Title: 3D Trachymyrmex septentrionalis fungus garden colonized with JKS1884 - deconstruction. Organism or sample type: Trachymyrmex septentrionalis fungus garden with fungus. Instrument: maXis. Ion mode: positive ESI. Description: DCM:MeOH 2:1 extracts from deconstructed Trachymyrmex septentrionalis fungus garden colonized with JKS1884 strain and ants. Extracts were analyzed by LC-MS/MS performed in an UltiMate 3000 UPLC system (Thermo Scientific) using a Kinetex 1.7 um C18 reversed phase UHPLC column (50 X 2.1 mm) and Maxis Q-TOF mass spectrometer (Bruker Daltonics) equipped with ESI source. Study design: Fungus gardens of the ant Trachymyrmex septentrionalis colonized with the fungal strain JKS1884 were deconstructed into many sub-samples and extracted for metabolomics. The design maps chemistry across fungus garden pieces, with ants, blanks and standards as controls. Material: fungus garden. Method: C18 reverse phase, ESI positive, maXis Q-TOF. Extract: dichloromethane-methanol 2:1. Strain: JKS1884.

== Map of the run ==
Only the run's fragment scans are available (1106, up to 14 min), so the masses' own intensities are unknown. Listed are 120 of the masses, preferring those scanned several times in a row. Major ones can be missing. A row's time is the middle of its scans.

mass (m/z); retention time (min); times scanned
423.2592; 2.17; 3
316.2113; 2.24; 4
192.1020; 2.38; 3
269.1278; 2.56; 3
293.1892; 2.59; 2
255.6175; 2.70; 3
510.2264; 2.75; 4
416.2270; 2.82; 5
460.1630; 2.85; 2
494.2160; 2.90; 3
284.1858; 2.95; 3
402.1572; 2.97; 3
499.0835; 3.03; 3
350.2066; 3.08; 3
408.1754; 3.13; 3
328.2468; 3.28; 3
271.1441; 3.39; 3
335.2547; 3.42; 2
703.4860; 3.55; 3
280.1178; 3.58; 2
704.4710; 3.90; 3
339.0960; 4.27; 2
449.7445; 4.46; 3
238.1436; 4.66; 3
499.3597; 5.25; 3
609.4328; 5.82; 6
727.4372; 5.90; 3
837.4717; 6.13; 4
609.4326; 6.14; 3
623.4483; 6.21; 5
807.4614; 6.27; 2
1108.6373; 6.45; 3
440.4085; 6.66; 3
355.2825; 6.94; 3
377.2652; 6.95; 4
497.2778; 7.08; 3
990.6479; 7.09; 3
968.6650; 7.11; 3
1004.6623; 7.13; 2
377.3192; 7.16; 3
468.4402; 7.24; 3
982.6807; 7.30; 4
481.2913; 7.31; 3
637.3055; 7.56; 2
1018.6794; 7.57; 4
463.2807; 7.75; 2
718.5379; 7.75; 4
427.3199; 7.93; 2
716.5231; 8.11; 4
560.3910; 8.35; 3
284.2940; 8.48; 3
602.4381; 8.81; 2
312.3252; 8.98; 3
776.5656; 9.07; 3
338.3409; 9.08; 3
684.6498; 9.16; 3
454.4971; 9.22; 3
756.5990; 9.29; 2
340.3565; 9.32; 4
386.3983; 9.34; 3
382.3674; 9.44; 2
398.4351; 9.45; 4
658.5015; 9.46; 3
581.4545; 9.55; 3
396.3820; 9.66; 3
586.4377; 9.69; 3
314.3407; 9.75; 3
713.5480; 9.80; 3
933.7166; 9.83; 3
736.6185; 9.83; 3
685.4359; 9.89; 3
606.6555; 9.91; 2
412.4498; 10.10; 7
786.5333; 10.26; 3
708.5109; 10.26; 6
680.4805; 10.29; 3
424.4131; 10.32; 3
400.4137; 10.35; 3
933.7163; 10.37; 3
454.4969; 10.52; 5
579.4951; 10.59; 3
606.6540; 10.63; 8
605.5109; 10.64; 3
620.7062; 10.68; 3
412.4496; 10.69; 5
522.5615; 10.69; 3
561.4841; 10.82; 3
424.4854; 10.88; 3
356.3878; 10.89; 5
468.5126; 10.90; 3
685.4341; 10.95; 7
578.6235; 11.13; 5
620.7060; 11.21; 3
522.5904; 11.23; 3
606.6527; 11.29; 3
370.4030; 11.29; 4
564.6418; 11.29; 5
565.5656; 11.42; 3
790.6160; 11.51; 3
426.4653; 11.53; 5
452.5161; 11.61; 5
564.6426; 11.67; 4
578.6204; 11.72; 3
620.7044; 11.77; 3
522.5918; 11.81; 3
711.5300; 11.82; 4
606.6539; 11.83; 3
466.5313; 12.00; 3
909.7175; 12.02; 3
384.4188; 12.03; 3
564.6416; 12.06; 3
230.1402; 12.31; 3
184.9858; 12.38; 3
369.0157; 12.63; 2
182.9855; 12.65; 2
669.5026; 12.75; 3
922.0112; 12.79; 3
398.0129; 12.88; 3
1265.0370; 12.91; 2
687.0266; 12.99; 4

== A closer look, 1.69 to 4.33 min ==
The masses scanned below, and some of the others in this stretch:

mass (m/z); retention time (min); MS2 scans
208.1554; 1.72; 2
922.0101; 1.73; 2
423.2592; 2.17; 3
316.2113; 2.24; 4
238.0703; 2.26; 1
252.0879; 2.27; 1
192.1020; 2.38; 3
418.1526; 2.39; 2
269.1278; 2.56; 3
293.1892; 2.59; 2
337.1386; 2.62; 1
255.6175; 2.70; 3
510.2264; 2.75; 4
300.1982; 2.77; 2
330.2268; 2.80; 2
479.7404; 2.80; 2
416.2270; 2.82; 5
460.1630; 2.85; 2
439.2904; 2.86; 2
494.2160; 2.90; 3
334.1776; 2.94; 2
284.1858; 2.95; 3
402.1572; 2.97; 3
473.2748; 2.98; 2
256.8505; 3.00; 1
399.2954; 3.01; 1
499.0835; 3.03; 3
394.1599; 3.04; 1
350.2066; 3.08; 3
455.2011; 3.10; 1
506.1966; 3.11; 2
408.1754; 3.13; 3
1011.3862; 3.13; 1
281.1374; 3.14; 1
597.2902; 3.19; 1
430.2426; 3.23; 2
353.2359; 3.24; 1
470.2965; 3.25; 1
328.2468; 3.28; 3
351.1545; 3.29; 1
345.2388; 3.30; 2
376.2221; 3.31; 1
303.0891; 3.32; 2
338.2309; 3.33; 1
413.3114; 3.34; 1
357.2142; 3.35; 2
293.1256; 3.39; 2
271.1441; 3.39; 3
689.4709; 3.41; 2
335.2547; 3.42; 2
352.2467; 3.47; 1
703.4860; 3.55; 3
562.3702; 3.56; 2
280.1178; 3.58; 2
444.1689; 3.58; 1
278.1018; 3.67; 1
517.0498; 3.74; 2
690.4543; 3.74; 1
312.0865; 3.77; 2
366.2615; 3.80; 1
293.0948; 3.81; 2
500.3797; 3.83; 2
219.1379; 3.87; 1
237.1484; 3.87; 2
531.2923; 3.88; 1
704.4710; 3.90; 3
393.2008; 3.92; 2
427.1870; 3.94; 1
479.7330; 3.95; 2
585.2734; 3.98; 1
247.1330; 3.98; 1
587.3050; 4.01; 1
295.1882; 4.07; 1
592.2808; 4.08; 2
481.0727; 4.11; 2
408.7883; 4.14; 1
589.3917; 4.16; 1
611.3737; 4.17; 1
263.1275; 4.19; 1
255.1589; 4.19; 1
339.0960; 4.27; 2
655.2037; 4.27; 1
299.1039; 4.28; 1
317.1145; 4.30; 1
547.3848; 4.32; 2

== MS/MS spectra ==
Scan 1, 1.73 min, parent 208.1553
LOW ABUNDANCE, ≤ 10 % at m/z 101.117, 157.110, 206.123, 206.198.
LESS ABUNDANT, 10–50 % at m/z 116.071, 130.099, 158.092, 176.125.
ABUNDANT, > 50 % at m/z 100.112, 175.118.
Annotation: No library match. Formula: undetermined. Low-mass fragments fit 100.112 C6H14N+.

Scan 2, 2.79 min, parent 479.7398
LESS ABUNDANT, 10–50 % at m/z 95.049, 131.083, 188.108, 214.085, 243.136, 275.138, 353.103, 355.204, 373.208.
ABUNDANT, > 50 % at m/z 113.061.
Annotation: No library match. Formula: undetermined. Low-mass fragments fit 113.061 C6H9O2+.

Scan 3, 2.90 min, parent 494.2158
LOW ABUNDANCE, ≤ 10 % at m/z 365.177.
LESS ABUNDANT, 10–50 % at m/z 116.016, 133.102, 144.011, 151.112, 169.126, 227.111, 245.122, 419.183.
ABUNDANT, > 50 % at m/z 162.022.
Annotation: Likely formula C20H35N3O9S ([M+H]+, ion C20H36N3O9S+). Estimated probability 0.92.
Chance of each structure for C20H35N3O9S [M+H]+: NC(CCC(=O)NC(CSC(CCCCCCCO)CC(=O)O)C(=O)NCC(=O)O)C(=O)O (in silico) 0.18; none of these 0.82
Annotated peaks: 245.122 C12H21O3S+; 227.111 C12H19O2S+; 162.022 C5H8NO3S+; 151.112 C10H15O+; 144.011 C5H6NO2S+; 133.102 C10H13+; 116.016 C4H6NOS+

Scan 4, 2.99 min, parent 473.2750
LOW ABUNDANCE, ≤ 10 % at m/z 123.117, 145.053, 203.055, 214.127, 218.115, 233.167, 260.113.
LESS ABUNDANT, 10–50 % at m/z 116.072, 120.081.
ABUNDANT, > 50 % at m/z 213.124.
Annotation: Composition C25H37N4O5+; not identified further. Estimated probability 0.98.
Annotated peaks: 213.124 C10H17N2O3+; 120.081 C8H10N+

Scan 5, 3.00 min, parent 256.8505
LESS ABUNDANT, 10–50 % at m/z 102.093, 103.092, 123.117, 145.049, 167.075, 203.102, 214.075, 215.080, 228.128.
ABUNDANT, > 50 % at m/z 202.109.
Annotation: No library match. Formula: undetermined.

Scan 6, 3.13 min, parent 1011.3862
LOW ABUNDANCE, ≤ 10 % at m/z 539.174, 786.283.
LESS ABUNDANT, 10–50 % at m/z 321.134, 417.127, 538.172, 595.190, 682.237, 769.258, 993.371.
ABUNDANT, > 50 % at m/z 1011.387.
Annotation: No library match. Formula: undetermined.

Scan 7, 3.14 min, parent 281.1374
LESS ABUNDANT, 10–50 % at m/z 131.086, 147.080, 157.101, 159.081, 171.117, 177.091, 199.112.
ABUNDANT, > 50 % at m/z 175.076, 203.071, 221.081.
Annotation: Composition C15H21O5+; not identified further. Estimated probability 1.00. Likely class: Prenol lipids.
Annotated peaks: 221.081 C12H13O4+ loss of C3H8O; 203.071 C12H11O3+; 199.112 C14H15O+; 177.091 C11H13O2+; 175.076 C11H11O2+; 171.117 C13H15+; 159.081 C11H11O+; 157.101 C12H13+; 147.080 C10H11O+; 131.086 C10H11+

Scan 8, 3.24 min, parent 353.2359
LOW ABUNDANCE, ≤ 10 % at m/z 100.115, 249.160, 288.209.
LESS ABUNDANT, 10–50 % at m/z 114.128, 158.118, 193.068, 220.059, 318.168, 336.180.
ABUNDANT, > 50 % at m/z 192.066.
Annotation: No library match. Formula: undetermined. Low-mass fragments fit 114.128 C7H16N+.

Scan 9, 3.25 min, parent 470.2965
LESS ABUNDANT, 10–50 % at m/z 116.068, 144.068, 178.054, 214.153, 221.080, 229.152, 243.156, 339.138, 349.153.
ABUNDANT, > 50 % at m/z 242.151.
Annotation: Ion formula probably C22H40N5O6+. Estimated probability 0.63.
Chance of each structure for C22H39N5O6 [M+H]+: Gln-Leu-Leu-Pro, CC(C)CC(NC(=O)C(N)CCC(N)=O)C(=O)NC(CC(C)C)C(=O)N1CCCC1C(=O)O 0.20; none of these 0.80
Annotated peaks: 242.151 C11H20N3O3+; 221.080 C10H11N3O3+•; 144.068 C9H8N2+•

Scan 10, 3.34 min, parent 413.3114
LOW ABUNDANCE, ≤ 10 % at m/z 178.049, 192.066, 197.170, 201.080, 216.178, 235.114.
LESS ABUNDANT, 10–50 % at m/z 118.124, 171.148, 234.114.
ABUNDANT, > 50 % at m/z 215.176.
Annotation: Likely formula C21H40N4O4 ([M+H]+, ion C21H41N4O4+). Estimated probability 0.95.
Annotated peaks: 215.176 C11H23N2O2+; 192.066 C10H10NO3+; 118.124 C6H16NO+

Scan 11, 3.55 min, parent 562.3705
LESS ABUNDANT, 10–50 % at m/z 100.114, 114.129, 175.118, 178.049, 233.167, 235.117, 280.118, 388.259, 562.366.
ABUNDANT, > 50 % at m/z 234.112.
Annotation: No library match. Formula: undetermined. Low-mass fragments fit 114.129 C7H16N+.

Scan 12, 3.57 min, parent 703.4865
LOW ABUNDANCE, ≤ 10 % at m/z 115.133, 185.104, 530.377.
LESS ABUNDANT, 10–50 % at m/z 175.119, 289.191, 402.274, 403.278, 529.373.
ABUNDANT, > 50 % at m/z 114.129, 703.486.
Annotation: Ion formula probably C36H63N8O6+. Estimated probability 0.67.
Chance of each structure for C36H62N8O6 [M+H]+: CCC(C)C(C(=O)NC(CCCN=C(N)N)C(=O)O)N(C)C(=O)C(CC(C)C)NC(=O)C(Cc1ccccc1)NC(=O)C(CC(C)C)N(C)C 0.17; none of these 0.83
Annotated peaks: 703.486 C36H63N8O6+ precursor; 289.191 C17H25N2O2+; 185.104 C7H13N4O2+; 175.119 C6H15N4O2+

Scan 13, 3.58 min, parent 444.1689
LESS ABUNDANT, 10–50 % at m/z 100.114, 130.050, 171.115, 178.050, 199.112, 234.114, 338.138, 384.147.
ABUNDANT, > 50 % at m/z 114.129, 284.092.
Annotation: Ion formula probably C20H30NO8S+. Estimated probability 0.65.
Annotated peaks: 384.147 C18H26NO6S+ loss of C2H4O2; 338.138 C20H20NO4+; 234.114 C13H16NO3+; 199.112 C14H15O+; 178.050 C9H8NO3+; 130.050 C5H8NO3+; 114.129 C7H16N+

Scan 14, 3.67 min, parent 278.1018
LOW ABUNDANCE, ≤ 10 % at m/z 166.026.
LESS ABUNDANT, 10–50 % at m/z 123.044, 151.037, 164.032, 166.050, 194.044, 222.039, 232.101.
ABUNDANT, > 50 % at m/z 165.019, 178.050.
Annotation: Composition C14H16NO5+; not identified further. Estimated probability 0.99.
Annotated peaks: 194.044 C9H8NO4+ loss of C5H8O; 178.050 C9H8NO3+; 166.050 C8H8NO3+; 165.019 C8H5O4+; 123.044 C7H7O2+

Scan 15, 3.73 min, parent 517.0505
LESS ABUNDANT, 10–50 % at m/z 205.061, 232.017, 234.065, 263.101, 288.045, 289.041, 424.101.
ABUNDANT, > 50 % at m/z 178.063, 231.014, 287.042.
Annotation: Likely formula C20H21ClN2O8S2 ([M+H]+, ion C20H22ClN2O8S2+). Estimated probability 0.82.
Chance of each structure for C20H21ClN2O8S2 [M+H]+: COc1ccc(C2SSC34CC5(O)C(Cl)C=CC(O)C5ON3C(=O)C2NC4=O)c(O)c1OC 0.41; COc1cc(C2SSC34CC5(O)C(Cl)C=CC(O)C5ON3C(=O)C2NC4=O)cc(O)c1OC 0.07; COc1cc(OC)c(O)c(C2SSC34CC5(O)C(Cl)C=CC(O)C5ON3C(=O)C2NC4=O)c1 0.06; none of these 0.46
Annotated peaks: 205.061 C10H9N2O3+; 178.063 C7H13ClNO2+

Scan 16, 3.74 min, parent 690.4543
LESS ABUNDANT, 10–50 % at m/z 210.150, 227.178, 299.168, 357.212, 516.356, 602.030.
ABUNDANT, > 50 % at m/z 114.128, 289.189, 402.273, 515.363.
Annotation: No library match. Formula: undetermined. Low-mass fragments fit 114.128 C7H16N+.

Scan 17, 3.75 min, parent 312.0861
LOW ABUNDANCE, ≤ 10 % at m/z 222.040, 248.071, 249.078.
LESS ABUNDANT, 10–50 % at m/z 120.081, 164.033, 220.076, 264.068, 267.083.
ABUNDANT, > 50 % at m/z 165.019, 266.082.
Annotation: Composition C17H14NO5+; not identified further. Estimated probability 0.97.
Annotated peaks: 266.082 C16H12NO3+ loss of CH2O2; 248.071 C16H10NO2+ loss of CH2O2 + H2O; 222.040 C10H8NO5+ loss of C7H6; 220.076 C15H10NO+ loss of C2H4O4; 165.019 C8H5O4+

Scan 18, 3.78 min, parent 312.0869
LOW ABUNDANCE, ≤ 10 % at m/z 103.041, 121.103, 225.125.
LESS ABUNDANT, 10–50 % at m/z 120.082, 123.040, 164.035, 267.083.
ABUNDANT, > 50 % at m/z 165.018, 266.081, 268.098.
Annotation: Ion formula probably C17H14NO5+. Estimated probability 0.60.
Annotated peaks: 268.098 C16H14NO3+ loss of CO2; 266.081 C16H12NO3+ loss of CH2O2; 165.018 C8H5O4+; 164.035 C8H6NO3+

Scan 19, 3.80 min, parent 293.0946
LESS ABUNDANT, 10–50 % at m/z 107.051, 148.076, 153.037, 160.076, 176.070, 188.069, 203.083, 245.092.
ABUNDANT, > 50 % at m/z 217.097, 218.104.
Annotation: Likely formula C14H16N2O3S ([M+H]+, ion C14H17N2O3S+). Estimated probability 0.99.
Chance of each structure for C14H16N2O3S [M+H]+: CSC1C(=O)N(C)C(=Cc2ccc(O)cc2)C(=O)N1C (in silico) 0.19; none of these 0.81
Annotated peaks: 245.092 C13H13N2O3+ loss of CH4S; 218.104 C12H14N2O2+•; 217.097 C12H13N2O2+ loss of C2H4OS; 160.076 C10H10NO+; 153.037 C8H9OS+; 148.076 C9H10NO+

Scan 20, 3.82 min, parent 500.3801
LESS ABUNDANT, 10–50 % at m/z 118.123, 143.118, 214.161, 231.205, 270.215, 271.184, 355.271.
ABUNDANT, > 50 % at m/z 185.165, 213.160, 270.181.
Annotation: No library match. Formula: undetermined. Low-mass fragments fit 143.118 C7H15N2O+, 118.123 C6H16NO+.

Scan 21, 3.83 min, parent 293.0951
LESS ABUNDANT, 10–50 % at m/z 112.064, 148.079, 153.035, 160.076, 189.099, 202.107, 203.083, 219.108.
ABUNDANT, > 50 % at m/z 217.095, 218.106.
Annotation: Likely formula C14H16N2O3S ([M+H]+, ion C14H17N2O3S+).

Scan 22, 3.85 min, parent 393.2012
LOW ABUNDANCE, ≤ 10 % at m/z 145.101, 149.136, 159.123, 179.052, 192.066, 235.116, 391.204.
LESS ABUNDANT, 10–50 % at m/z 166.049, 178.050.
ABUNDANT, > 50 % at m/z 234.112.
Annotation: Likely formula C20H28N2O6 ([M+H]+, ion C20H29N2O6+). Estimated probability 0.80. Likely class: Carboxylic acids and derivatives.
Annotated peaks: 178.050 C9H8NO3+; 145.101 C11H13+

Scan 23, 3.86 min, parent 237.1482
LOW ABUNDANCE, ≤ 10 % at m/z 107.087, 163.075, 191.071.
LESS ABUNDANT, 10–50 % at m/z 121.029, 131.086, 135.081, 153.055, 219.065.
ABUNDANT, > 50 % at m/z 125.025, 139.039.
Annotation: Likely formula C14H20O3 ([M+H]+, ion C14H21O3+). Estimated probability 0.96.
Chance of each structure for C14H20O3 [M+H]+: 3-[(E)-dec-1-enyl]furan-2,5-dione, CCCCCCCCC=CC1=CC(=O)OC1=O 0.19; 3-(8-methylnon-1-enyl)furan-2,5-dione, CC(C)CCCCCC=CC1=CC(=O)OC1=O 0.04; none of these 0.77
Annotated peaks: 163.075 C10H11O2+ loss of C4H10O; 153.055 C8H9O3+ loss of C6H12; 139.039 C7H7O3+ loss of C7H14; 135.081 C9H11O+; 131.086 C10H11+; 125.025 C6H5O3+; 121.029 C7H5O2+

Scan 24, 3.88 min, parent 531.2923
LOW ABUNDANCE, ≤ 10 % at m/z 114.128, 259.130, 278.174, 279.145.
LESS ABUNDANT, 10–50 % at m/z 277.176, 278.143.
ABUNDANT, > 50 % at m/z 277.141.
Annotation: Composition C28H44NaO8+; not identified further. Estimated probability 0.99.
Annotated peaks: 277.141 C14H22NaO4+; 259.130 C14H20NaO3+

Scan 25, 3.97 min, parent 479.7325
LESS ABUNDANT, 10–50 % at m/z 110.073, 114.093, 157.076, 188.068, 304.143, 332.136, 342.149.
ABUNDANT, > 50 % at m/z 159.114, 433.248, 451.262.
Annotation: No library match. Formula: undetermined. Low-mass fragments fit 157.076 C10H9N2+.

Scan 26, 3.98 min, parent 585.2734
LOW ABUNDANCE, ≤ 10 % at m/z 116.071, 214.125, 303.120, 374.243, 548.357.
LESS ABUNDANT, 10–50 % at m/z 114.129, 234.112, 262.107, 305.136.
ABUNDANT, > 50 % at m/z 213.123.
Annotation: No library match. Formula: undetermined. Low-mass fragments fit 116.071 C5H10NO2+, 114.129 C7H16N+.

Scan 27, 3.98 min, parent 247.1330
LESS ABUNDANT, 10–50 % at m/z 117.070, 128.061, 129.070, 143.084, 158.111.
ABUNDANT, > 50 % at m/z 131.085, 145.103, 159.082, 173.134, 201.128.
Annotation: Composition C15H19O3+; not identified further.

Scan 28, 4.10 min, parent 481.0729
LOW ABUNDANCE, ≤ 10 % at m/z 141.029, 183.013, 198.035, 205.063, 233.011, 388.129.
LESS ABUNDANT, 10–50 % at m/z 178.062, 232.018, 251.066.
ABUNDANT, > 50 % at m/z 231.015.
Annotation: Likely formula C20H20N2O8S2 ([M+H]+, ion C20H21N2O8S2+). Estimated probability 0.81.
Chance of each structure for C20H20N2O8S2 [M+H]+: Gliovirin, COc1ccc(C2SSC34CC56OC5C=CC(O)C6ON3C(=O)C2NC4=O)c(O)c1OC 0.18; COc1ccc(C2SC3NC(=O)C4(CC56OC5C=CC(O)C6ON4C3=O)S2)c(O)c1OC 0.06; none of these 0.76
Annotated peaks: 233.011 C8H9O6S+; 183.013 C4H7O8+; 178.062 C10H10O3+•; 141.029 C5H5N2O3+

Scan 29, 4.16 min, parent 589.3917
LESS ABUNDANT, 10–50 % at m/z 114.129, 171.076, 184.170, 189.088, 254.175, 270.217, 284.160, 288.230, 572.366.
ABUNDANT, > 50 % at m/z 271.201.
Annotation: Likely formula C27H52N6O8 ([M+H]+, ion C27H53N6O8+). Estimated probability 0.92.
Annotated peaks: 572.366 C27H50N5O8+ loss of NH3; 288.230 C14H30N3O3+; 284.160 C13H22N3O4+; 271.201 C14H27N2O3+; 254.175 C14H24NO3+; 189.088 C7H13N2O4+; 184.170 C11H22NO+; 171.076 C5H9N5O2+•

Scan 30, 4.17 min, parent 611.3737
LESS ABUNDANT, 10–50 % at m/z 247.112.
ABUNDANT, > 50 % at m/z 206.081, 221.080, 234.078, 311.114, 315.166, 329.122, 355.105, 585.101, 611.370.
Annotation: Appears at about the same time as scan 29, and the two masses fit one molecule, C27H52N6O8, as [M+H]+ there and [M+Na]+ here. Going by this scan only: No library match. Formula: undetermined.

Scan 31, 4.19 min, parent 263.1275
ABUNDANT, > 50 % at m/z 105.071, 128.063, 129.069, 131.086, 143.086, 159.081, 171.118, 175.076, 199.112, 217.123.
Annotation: Composition C15H19O4+; not identified further. Estimated probability 1.00.
Annotated peaks: 217.123 C14H17O2+ loss of CH2O2; 199.112 C14H15O+ loss of CH2O2 + H2O; 175.076 C11H11O2+ loss of C4H8O2; 171.118 C13H15+ loss of C2H4O4; 159.081 C11H11O+; 143.086 C11H11+; 131.086 C10H11+; 129.069 C10H9+; 128.063 C10H8+•; 105.071 C8H9+

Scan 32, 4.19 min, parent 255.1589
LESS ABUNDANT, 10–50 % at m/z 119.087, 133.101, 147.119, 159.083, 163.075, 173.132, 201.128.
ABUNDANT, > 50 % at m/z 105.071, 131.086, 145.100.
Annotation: Composition C14H23O4+; not identified further.

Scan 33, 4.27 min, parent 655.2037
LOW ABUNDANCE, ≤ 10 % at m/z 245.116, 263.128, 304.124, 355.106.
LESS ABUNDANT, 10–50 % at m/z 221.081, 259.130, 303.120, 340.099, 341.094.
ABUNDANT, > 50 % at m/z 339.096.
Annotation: Composition C30H42Cl2NaO10+; not identified further. Estimated probability 0.90.
Annotated peaks: 339.096 C15H21ClNaO5+; 259.130 C14H20NaO3+; 245.116 C13H18NaO3+; 221.081 C12H13O4+

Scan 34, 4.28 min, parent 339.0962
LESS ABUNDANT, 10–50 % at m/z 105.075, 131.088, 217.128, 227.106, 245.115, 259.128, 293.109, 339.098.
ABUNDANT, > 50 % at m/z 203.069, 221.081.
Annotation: Likely formula C15H21ClO5 ([M+Na]+, ion C15H21ClNaO5+).

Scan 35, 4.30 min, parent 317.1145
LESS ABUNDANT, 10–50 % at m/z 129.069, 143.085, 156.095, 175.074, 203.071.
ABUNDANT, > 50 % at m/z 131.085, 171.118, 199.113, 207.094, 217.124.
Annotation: Elutes with scan 34, and together they fit one molecule, C15H21ClO5, as [M+Na]+ there and [M+H]+ here. [M+H]+ of C15H21ClO5; best candidate, uncertain: Heptelidic acid chlorohydrin, CC(C)C1CCC(O)(CCl)C2C(=O)OCC(C(=O)O)=CC12. Estimated probability 0.60.
Chance of each structure for C15H21ClO5 [M+H]+: Heptelidic acid chlorohydrin, CC(C)C1CCC(O)(CCl)C2C(=O)OCC(C(=O)O)=CC12 0.60; Rhinomilisin I, CC(C(=O)O)C1CCC(O)(CCl)C2CCC(C(=O)O)=CC12 0.06; none of these 0.34
Annotated peaks: 207.094 C13H16Cl+; 203.071 C12H11O3+; 199.113 C14H15O+; 171.118 C13H15+; 143.085 C11H11+; 131.085 C10H11+; 129.069 C10H9+

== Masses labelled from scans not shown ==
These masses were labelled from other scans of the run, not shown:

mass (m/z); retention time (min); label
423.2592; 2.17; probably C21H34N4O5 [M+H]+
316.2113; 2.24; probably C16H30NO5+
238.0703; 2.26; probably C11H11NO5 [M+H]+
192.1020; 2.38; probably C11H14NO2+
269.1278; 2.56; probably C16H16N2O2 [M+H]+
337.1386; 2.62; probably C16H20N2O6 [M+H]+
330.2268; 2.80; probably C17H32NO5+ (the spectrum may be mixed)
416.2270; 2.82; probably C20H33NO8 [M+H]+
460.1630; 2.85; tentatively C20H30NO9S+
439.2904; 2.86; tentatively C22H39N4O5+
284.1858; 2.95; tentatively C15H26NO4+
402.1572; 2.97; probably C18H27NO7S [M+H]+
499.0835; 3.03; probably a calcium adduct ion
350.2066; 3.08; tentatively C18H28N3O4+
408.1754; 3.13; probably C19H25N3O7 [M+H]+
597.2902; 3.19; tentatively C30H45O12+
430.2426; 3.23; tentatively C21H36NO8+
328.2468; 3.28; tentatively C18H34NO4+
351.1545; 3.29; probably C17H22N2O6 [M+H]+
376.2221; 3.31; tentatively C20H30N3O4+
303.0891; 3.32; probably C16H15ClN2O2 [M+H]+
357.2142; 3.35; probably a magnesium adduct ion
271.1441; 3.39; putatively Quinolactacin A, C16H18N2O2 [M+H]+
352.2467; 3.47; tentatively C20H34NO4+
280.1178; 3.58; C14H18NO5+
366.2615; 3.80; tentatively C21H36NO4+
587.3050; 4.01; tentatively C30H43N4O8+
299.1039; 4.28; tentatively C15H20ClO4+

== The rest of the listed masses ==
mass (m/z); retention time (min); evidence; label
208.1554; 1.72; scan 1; not assigned
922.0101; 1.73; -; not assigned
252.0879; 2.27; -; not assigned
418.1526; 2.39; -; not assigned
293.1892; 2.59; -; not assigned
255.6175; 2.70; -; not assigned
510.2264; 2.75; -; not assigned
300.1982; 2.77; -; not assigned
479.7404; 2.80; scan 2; not assigned
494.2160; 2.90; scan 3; probably C20H35N3O9S [M+H]+
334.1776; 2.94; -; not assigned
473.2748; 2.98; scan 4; C25H37N4O5+
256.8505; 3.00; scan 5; not assigned
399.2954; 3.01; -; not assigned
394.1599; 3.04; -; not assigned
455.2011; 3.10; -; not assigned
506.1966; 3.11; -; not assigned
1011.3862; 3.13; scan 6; not assigned
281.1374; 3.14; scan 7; C15H21O5+
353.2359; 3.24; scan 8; not assigned
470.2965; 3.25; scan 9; tentatively C22H40N5O6+
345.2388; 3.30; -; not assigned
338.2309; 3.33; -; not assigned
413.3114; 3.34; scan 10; probably C21H40N4O4 [M+H]+
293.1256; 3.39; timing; probably [M+Na]+ of the molecule that gives 271.1441 (putatively Quinolactacin A)
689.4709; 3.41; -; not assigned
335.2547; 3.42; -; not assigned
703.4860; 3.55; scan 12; tentatively C36H63N8O6+
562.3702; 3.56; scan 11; not assigned
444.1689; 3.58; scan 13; tentatively C20H30NO8S+
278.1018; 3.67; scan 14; C14H16NO5+
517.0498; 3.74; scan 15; probably C20H21ClN2O8S2 [M+H]+
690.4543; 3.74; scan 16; not assigned
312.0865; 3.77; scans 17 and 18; C17H14NO5+
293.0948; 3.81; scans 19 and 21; probably C14H16N2O3S [M+H]+
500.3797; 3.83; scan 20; not assigned
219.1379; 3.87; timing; probably [M+H-H2O]+ of the molecule that gives 237.1484 (C14H20O3)
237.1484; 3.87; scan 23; probably C14H20O3 [M+H]+
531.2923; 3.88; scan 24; C28H44NaO8+
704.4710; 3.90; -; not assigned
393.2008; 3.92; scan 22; probably C20H28N2O6 [M+H]+
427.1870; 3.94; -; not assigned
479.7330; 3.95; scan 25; not assigned
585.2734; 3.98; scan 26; not assigned
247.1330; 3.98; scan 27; probably C15H19O3+
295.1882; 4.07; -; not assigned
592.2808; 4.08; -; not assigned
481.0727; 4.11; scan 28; probably C20H20N2O8S2 [M+H]+
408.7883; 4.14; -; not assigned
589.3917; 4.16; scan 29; probably C27H52N6O8 [M+H]+
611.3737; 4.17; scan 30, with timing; probably [M+Na]+ of the molecule that gives 589.3917 (C27H52N6O8)
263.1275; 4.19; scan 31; C15H19O4+
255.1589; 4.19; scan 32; probably C14H23O4+
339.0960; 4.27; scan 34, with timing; probably [M+Na]+ of the molecule that gives 317.1145 (tentatively Heptelidic acid chlorohydrin)
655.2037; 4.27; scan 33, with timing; probably [2M+Na]+ of the molecule that gives 317.1145 (tentatively Heptelidic acid chlorohydrin)
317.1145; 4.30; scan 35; tentatively Heptelidic acid chlorohydrin, C15H21ClO5 [M+H]+
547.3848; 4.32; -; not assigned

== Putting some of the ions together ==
- At 3.39 min, 2 masses probably come from one molecule, putatively Quinolactacin A (C16H18N2O2): 271.1441 [M+H]+ and 293.1256 [M+Na]+.
- At 3.87 min, 2 masses probably come from one molecule, C14H20O3: 237.1484 [M+H]+ and 219.1379 [M+H-H2O]+.
- At 4.16 min, 2 masses probably come from one molecule, C27H52N6O8: 589.3917 [M+H]+ and 611.3737 [M+Na]+.
- At 4.30 min, 3 masses probably come from one molecule, tentatively Heptelidic acid chlorohydrin (C15H21ClO5): 317.1145 [M+H]+, 339.0960 [M+Na]+ and 655.2037 [2M+Na]+.